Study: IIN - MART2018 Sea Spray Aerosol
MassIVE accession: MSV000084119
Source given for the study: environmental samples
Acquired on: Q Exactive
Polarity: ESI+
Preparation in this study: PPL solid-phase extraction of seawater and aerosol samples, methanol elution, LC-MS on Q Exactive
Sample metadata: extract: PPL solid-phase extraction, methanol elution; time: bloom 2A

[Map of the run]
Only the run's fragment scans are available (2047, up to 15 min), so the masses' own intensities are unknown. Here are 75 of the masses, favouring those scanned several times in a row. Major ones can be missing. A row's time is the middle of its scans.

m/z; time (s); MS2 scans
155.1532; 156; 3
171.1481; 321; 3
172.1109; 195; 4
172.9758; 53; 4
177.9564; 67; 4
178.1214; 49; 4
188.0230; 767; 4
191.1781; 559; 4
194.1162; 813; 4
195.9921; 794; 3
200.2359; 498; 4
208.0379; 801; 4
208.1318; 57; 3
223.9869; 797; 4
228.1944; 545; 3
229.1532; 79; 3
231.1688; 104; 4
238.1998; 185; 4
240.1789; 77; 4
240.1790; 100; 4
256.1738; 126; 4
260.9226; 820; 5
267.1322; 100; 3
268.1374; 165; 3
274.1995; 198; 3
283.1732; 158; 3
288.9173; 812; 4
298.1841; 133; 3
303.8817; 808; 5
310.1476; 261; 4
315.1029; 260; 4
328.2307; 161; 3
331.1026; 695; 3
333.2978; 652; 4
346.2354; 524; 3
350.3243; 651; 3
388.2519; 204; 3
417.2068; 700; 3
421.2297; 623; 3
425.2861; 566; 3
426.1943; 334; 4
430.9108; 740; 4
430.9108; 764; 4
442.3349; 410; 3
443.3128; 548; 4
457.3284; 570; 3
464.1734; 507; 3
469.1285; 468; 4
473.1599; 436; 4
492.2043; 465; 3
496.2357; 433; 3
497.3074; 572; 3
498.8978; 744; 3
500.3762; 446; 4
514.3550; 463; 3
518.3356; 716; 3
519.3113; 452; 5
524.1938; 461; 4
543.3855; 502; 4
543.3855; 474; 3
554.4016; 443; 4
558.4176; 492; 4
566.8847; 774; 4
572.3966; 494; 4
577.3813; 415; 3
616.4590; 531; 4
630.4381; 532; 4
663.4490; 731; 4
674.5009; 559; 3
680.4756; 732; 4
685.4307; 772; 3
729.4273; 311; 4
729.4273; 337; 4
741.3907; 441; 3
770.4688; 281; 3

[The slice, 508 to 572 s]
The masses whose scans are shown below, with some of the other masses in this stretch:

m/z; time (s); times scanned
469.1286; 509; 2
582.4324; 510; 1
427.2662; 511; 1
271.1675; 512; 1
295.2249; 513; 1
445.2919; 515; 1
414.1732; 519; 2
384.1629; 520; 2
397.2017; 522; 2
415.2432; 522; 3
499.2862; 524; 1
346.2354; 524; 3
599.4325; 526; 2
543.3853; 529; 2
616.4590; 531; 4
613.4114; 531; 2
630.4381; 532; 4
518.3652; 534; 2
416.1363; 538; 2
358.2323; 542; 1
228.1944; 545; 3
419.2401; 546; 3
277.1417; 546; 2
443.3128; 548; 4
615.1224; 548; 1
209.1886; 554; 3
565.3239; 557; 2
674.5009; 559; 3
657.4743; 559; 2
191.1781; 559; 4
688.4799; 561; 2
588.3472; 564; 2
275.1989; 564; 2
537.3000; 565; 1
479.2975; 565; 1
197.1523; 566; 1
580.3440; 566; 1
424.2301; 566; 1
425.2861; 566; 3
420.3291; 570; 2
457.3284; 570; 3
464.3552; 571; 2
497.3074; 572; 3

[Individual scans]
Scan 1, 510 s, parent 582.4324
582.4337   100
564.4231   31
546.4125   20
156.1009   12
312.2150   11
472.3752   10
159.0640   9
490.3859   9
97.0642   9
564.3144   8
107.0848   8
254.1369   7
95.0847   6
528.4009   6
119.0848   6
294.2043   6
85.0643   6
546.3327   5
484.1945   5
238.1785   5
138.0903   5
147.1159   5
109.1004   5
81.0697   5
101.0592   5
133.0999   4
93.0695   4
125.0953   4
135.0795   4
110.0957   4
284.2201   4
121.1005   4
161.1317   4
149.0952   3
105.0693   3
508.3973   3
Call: The ion is C33H60NO7+. (p = 0.94).
Fragment ions:
81.0697 C6H9+
85.0643 C5H9O+
93.0695 C7H9+
95.0847 C7H11+
97.0642 C6H9O+
101.0592 C5H9O2+
105.0693 C8H9+
107.0848 C8H11+
109.1004 C8H13+
110.0957 C7H12N+
119.0848 C9H11+
121.1005 C9H13+
125.0953 C8H13O+
133.0999 C10H13+
135.0795 C9H11O+
138.0903 C8H12NO+
147.1159 C11H15+
149.0952 C10H13O+
156.1009 C8H14NO2+
159.0640 C7H11O4+
161.1317 C12H17+
238.1785 C14H24NO2+
254.1369 C13H20NO4+
284.2201 C16H30NO3+
294.2043 C17H28NO3+
312.2150 C17H30NO4+
472.3752 C30H50NO3+
490.3859 C30H52NO4+ loss of C3H8O3
508.3973 C30H54NO5+ loss of C3H6O2
528.4009 C33H54NO4+ loss of 3 H2O
546.4125 C33H56NO5+ loss of 2 H2O
564.4231 C33H58NO6+ loss of H2O
582.4337 precursor

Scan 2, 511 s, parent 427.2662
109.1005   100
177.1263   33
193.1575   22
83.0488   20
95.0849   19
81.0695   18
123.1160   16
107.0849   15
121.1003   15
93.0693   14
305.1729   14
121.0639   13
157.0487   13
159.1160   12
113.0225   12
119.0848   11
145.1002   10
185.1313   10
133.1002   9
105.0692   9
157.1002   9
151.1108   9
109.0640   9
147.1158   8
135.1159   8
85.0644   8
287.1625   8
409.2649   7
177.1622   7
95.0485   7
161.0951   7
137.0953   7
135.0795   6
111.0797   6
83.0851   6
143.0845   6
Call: Ion C23H39O7+, likely [M+H]+ of C23H38O7; structure open. (p = 0.85).
Fragment ions:
81.0695 C6H9+
83.0488 C5H7O+
83.0851 C6H11+
85.0644 C5H9O+
93.0693 C7H9+
95.0485 C6H7O+
95.0849 C7H11+
105.0692 C8H9+
107.0849 C8H11+
109.0640 C7H9O+
109.1005 C8H13+
111.0797 C7H11O+
113.0225 C5H5O3+
119.0848 C9H11+
121.0639 C8H9O+
121.1003 C9H13+
123.1160 C9H15+
133.1002 C10H13+
135.0795 C9H11O+
135.1159 C10H15+
137.0953 C9H13O+
143.0845 C11H11+
145.1002 C11H13+
147.1158 C11H15+
151.1108 C10H15O+
157.0487 C7H9O4+
157.1002 C12H13+
159.1160 C12H15+
161.0951 C11H13O+
177.1263 C12H17O+
177.1622 C13H21+
185.1313 C14H17+
193.1575 C13H21O+

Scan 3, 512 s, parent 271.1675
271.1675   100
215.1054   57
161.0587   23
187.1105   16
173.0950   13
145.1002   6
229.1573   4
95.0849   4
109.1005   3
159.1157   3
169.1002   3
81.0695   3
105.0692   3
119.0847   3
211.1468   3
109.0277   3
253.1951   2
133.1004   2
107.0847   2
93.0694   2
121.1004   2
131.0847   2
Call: The ion is C18H23O2+. (p = 1.00).
Fragment ions:
81.0695 C6H9+
95.0849 C7H11+
105.0692 C8H9+
109.0277 C6H5O2+
109.1005 C8H13+
119.0847 C9H11+
145.1002 C11H13+
159.1157 C12H15+
161.0587 C10H9O2+
169.1002 C13H13+
173.0950 C12H13O+ loss of C6H10O
187.1105 C13H15O+ loss of C5H8O
211.1468 C16H19+ loss of C2H4O2
215.1054 C14H15O2+ loss of C4H8
229.1573 C16H21O+ loss of C2H2O
271.1675 precursor

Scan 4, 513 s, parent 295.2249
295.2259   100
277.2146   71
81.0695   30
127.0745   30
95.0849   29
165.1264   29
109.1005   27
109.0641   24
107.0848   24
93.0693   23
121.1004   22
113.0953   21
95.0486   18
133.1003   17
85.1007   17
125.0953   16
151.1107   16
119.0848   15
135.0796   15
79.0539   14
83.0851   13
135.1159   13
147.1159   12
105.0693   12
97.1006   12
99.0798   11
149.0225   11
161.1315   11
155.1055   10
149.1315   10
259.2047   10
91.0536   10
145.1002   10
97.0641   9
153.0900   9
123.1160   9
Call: The ion is C18H31O3+. (p = 1.00).
Fragment ions:
79.0539 C6H7+
81.0695 C6H9+
83.0851 C6H11+
85.1007 C6H13+
91.0536 C7H7+
93.0693 C7H9+
95.0486 C6H7O+
95.0849 C7H11+
97.0641 C6H9O+
97.1006 C7H13+
99.0798 C6H11O+
105.0693 C8H9+
107.0848 C8H11+
109.0641 C7H9O+
109.1005 C8H13+
113.0953 C7H13O+
119.0848 C9H11+
121.1004 C9H13+
123.1160 C9H15+
125.0953 C8H13O+
127.0745 C7H11O2+
133.1003 C10H13+
135.0796 C9H11O+
135.1159 C10H15+
145.1002 C11H13+
147.1159 C11H15+
149.1315 C11H17+
151.1107 C10H15O+
153.0900 C9H13O2+
155.1055 C9H15O2+
161.1315 C12H17+
165.1264 C11H17O+
259.2047 C18H27O+ loss of 2 H2O
277.2146 C18H29O2+ loss of H2O
295.2259 precursor

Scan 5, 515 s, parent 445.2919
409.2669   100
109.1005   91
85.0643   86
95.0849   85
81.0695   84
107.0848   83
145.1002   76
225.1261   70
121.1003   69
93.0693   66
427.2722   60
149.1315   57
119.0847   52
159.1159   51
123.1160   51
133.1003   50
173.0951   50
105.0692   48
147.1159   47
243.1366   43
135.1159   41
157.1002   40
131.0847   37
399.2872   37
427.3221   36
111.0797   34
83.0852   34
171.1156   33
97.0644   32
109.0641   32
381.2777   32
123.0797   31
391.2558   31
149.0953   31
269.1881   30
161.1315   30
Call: The ion is C27H41O5+. (p = 0.96).
Fragment ions:
81.0695 C6H9+
83.0852 C6H11+
85.0643 C5H9O+
93.0693 C7H9+
95.0849 C7H11+
97.0644 C6H9O+
105.0692 C8H9+
107.0848 C8H11+
109.0641 C7H9O+
109.1005 C8H13+
111.0797 C7H11O+
119.0847 C9H11+
121.1003 C9H13+
123.0797 C8H11O+
123.1160 C9H15+
131.0847 C10H11+
133.1003 C10H13+
135.1159 C10H15+
145.1002 C11H13+
147.1159 C11H15+
149.0953 C10H13O+
149.1315 C11H17+
157.1002 C12H13+
159.1159 C12H15+
161.1315 C12H17+
171.1156 C13H15+
173.0951 C12H13O+
225.1261 C16H17O+
243.1366 C16H19O2+
269.1881 C19H25O+
399.2872 C26H39O3+ loss of CH2O2

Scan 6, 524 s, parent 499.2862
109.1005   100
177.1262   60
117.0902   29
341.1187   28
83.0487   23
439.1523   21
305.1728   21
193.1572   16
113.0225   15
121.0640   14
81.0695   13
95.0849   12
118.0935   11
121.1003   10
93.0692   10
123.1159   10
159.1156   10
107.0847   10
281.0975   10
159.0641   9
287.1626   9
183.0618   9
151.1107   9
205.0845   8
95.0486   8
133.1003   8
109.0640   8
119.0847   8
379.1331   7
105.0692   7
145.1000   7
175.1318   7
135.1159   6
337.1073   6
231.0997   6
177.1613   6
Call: Ion C26H43O9+, likely [M+H]+ of C26H42O9; structure open. (p = 0.79).
Fragment ions:
81.0695 C6H9+
83.0487 C5H7O+
93.0692 C7H9+
95.0486 C6H7O+
95.0849 C7H11+
105.0692 C8H9+
107.0847 C8H11+
109.0640 C7H9O+
109.1005 C8H13+
113.0225 C5H5O3+
117.0902 C6H13O2+
119.0847 C9H11+
121.0640 C8H9O+
121.1003 C9H13+
123.1159 C9H15+
133.1003 C10H13+
135.1159 C10H15+
145.1000 C11H13+
151.1107 C10H15O+
159.0641 C7H11O4+
159.1156 C12H15+
175.1318 C9H19O3+
177.1262 C12H17O+
193.1572 C13H21O+
205.0845 C12H13O3+
231.0997 C14H15O3+
305.1728 C18H25O4+
Candidates for C26H42O9 [M+H]+, with the chance of each:
Pseudomonic acid D, CC(=CC(=O)OCCCCC=CCCC(=O)O)CC1OCC(CC2OC2C(C)C(C)O)C(O)C1O 0.47
not listed 0.53

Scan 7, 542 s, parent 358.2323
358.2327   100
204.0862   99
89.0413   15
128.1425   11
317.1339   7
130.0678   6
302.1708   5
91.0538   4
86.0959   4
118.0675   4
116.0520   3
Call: By mass alone: 128.1425 C8H18N+. Candidate ion formulas, none certain: C18H36N3S2+ 0.10.

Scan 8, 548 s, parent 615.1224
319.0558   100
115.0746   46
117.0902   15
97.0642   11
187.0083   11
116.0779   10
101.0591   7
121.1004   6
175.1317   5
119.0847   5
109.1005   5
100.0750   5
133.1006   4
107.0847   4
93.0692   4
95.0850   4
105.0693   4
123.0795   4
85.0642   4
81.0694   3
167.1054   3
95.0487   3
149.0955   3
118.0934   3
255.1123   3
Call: By mass alone: 121.1004 C9H13+, 117.0902 C6H13O2+, 115.0746 C6H11O2+, 101.0591 C5H9O2+, 97.0642 C6H9O+. Candidate ion formulas, none certain: C19H27N4O19+ 0.18.

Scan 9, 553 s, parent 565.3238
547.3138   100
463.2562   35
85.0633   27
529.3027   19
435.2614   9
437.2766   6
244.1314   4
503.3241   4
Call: Ion C33H45N2O6+, likely [M+H]+ of C33H44N2O6; structure open. (p = 0.74).
Fragment ions:
85.0633 C5H9O+
244.1314 C15H18NO2+
435.2614 C27H35N2O3+
437.2766 C27H37N2O3+
463.2562 C28H35N2O4+
503.3241 C32H43N2O3+ loss of CH2O3
529.3027 C33H41N2O4+ loss of 2 H2O
547.3138 C33H43N2O5+ loss of H2O

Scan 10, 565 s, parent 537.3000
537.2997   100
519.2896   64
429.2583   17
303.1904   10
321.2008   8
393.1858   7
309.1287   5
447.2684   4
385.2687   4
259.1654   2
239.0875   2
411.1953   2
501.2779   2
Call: Ion C27H46NaO9+, likely [M+Na]+ of C27H46O9; structure open. (p = 0.99).
Fragment ions:
303.1904 C17H28NaO3+
309.1287 C14H22NaO6+
321.2008 C17H30NaO4+
385.2687 C23H38NaO3+
393.1858 C19H30NaO7+
429.2583 C24H38NaO5+
447.2684 C24H40NaO6+ loss of C3H6O3
519.2896 C27H44NaO8+ loss of H2O
537.2997 precursor

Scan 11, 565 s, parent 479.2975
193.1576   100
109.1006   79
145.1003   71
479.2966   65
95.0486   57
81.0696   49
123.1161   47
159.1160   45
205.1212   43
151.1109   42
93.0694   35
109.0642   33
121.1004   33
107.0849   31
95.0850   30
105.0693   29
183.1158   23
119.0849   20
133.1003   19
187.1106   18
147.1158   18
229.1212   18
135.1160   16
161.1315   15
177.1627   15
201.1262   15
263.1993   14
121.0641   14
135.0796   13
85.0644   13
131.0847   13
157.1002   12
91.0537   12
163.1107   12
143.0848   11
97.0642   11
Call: The ion is C27H43O7+. (p = 1.00).
Fragment ions:
81.0696 C6H9+
85.0644 C5H9O+
91.0537 C7H7+
93.0694 C7H9+
95.0486 C6H7O+
95.0850 C7H11+
97.0642 C6H9O+
105.0693 C8H9+
107.0849 C8H11+
109.0642 C7H9O+
109.1006 C8H13+
119.0849 C9H11+
121.0641 C8H9O+
121.1004 C9H13+
123.1161 C9H15+
131.0847 C10H11+
133.1003 C10H13+
135.0796 C9H11O+
135.1160 C10H15+
143.0848 C11H11+
145.1003 C11H13+
147.1158 C11H15+
151.1109 C10H15O+
157.1002 C12H13+
159.1160 C12H15+
161.1315 C12H17+
163.1107 C11H15O+
177.1627 C13H21+
183.1158 C14H15+
187.1106 C13H15O+
193.1576 C13H21O+
201.1262 C14H17O+
205.1212 C13H17O2+
229.1212 C15H17O2+
263.1993 C17H27O2+
479.2966 precursor

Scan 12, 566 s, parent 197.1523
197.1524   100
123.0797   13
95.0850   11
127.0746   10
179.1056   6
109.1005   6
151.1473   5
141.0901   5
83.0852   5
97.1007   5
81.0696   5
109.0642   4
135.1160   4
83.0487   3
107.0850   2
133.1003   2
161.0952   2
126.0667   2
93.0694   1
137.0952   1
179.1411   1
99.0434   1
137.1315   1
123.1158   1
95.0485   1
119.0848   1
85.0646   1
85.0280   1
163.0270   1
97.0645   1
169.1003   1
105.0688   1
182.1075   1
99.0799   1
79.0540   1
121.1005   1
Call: The ion is C12H21O2+. (p = 1.00).
Fragment ions:
79.0540 C6H7+
81.0696 C6H9+
83.0487 C5H7O+
83.0852 C6H11+
85.0280 C4H5O2+
85.0646 C5H9O+
93.0694 C7H9+
95.0485 C6H7O+
95.0850 C7H11+
97.0645 C6H9O+
97.1007 C7H13+
99.0434 C5H7O2+ loss of C7H14
99.0799 C6H11O+ loss of C6H10O
105.0688 C8H9+
107.0850 C8H11+ loss of C4H10O2
109.0642 C7H9O+ loss of C5H12O
109.1005 C8H13+ loss of C4H8O2
119.0848 C9H11+
121.1005 C9H13+ loss of C3H8O2
123.0797 C8H11O+ loss of C4H10O
123.1158 C9H15+ loss of C3H6O2
127.0746 C7H11O2+ loss of C5H10
133.1003 C10H13+
135.1160 C10H15+ loss of C2H6O2
137.0952 C9H13O+ loss of C3H8O
137.1315 C10H17+ loss of C2H4O2
141.0901 C8H13O2+ loss of C4H8
151.1473 C11H19+ loss of CH2O2
179.1411 C12H19O+ loss of H2O
197.1524 precursor

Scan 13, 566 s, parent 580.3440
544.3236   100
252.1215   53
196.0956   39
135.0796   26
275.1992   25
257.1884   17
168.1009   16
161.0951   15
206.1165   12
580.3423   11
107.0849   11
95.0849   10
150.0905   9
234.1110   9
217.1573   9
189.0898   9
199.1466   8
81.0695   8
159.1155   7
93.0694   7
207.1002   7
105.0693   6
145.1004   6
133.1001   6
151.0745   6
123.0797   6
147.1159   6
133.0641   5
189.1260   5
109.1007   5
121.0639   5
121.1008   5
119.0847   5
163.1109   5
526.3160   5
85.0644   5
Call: The ion is C31H50NO9+. (p = 0.94).
Fragment ions:
81.0695 C6H9+
85.0644 C5H9O+
93.0694 C7H9+
95.0849 C7H11+
105.0693 C8H9+
107.0849 C8H11+
109.1007 C8H13+
119.0847 C9H11+
121.0639 C8H9O+
121.1008 C9H13+
123.0797 C8H11O+
133.0641 C9H9O+
133.1001 C10H13+
135.0796 C9H11O+
145.1004 C11H13+
147.1159 C11H15+
150.0905 C9H12NO+
151.0745 C9H11O2+
159.1155 C12H15+
161.0951 C11H13O+
163.1109 C11H15O+
168.1009 C9H14NO2+
189.0898 C12H13O2+
189.1260 C13H17O+
196.0956 C10H14NO3+
199.1466 C15H19+
206.1165 C12H16NO2+
207.1002 C12H15O3+
217.1573 C15H21O+
234.1110 C13H16NO3+
252.1215 C13H18NO4+
257.1884 C18H25O+
275.1992 C18H27O2+
544.3236 C31H46NO7+ loss of 2 H2O
580.3423 precursor

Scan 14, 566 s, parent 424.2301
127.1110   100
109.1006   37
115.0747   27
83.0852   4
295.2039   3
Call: Tentative composition C22H34NO7+. (p = 0.68).
Fragment ions:
109.1006 C8H13+
115.0747 C6H11O2+
127.1110 C8H15O+

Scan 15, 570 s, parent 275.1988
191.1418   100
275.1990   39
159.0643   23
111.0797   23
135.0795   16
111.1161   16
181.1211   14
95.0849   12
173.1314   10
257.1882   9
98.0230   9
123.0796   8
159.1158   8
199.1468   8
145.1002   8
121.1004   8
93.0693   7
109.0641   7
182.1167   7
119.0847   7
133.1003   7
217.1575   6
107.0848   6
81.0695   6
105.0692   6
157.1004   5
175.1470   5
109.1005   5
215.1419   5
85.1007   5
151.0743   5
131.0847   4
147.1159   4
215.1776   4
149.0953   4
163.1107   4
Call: The ion is C18H27O2+. (p = 1.00).
Fragment ions:
81.0695 C6H9+
85.1007 C6H13+
93.0693 C7H9+
95.0849 C7H11+
105.0692 C8H9+
107.0848 C8H11+
109.0641 C7H9O+
109.1005 C8H13+
111.0797 C7H11O+
111.1161 C8H15+
119.0847 C9H11+
121.1004 C9H13+
123.0796 C8H11O+
131.0847 C10H11+
133.1003 C10H13+
135.0795 C9H11O+
145.1002 C11H13+
147.1159 C11H15+
151.0743 C9H11O2+
157.1004 C12H13+
159.1158 C12H15+
173.1314 C13H17+
175.1470 C13H19+
181.1211 C11H17O2+ loss of C7H10
191.1418 C13H19O+ loss of C5H8O
199.1468 C15H19+ loss of C3H8O2
215.1419 C15H19O+ loss of C3H8O
217.1575 C15H21O+ loss of C3H6O
257.1882 C18H25O+ loss of H2O
275.1990 precursor
Candidates for C18H26O2 [M+H]+, with the chance of each:
CC(=O)C=CC=C(C)C=CC12OC1(C)CCCC2(C)C 0.36
CC(=O)CCC=C(C)C=CC1=C(C)C(=O)CCC1(C)C 0.17
CC(=O)CCC=C(C)C=CC1C(C)=CC(=O)CC1(C)C 0.04
CC(=O)C=CC1(C)C(C)CCC2(C)C(C)=CC(=O)CC21 0.04
not listed 0.39

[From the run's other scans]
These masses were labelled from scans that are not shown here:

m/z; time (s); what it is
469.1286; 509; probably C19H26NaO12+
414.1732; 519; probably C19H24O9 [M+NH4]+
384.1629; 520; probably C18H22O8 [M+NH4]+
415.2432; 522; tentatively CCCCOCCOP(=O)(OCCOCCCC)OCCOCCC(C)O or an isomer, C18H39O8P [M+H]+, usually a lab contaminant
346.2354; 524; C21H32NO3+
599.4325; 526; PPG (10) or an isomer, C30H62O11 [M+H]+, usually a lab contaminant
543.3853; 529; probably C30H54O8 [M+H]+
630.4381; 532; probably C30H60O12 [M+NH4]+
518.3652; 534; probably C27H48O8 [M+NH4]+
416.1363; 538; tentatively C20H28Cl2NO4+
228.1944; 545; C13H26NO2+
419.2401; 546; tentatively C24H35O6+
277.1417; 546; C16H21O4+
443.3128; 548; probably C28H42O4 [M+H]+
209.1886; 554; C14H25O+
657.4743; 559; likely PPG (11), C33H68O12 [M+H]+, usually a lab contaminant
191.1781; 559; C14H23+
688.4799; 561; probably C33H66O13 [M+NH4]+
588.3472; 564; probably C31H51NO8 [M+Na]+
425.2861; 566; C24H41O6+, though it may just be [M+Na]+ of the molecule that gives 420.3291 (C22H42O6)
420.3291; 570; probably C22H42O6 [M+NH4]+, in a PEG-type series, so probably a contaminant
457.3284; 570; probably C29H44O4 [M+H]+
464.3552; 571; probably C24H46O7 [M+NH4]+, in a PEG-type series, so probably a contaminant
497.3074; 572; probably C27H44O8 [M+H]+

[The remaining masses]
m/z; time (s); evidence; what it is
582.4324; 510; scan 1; C33H60NO7+
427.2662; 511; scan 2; probably C23H38O7 [M+H]+
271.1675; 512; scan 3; C18H23O2+
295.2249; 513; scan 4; C18H31O3+
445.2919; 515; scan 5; C27H41O5+
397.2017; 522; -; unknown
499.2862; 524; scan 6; probably C26H42O9 [M+H]+
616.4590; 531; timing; probably [M+NH4]+ of the molecule that gives 599.4325 (PPG (10) or an isomer), usually a lab contaminant
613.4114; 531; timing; probably [M+H]+ of the molecule that gives 630.4381 (C30H60O12)
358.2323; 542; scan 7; unknown
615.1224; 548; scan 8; unknown
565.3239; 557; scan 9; probably C33H44N2O6 [M+H]+
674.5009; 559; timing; probably [M+NH4]+ of the molecule that gives 657.4743 (likely PPG (11)), usually a lab contaminant
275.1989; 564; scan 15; C18H27O2+
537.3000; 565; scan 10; probably C27H46O9 [M+Na]+
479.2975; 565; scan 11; C27H43O7+
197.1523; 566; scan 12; C12H21O2+
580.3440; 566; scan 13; C31H50NO9+
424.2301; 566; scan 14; tentatively C22H34NO7+

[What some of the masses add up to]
- At 526 s, 2 masses probably come from one molecule, PPG (10) or an isomer (C30H62O11), usually a lab contaminant: 599.4325 [M+H]+ and 616.4590 [M+NH4]+.
- At 532 s, 2 masses probably come from one molecule, C30H60O12: 630.4381 [M+NH4]+ and 613.4114 [M+H]+.
- At 559 s, 2 masses probably come from one molecule, likely PPG (11) (C33H68O12), usually a lab contaminant: 657.4743 [M+H]+ and 674.5009 [M+NH4]+.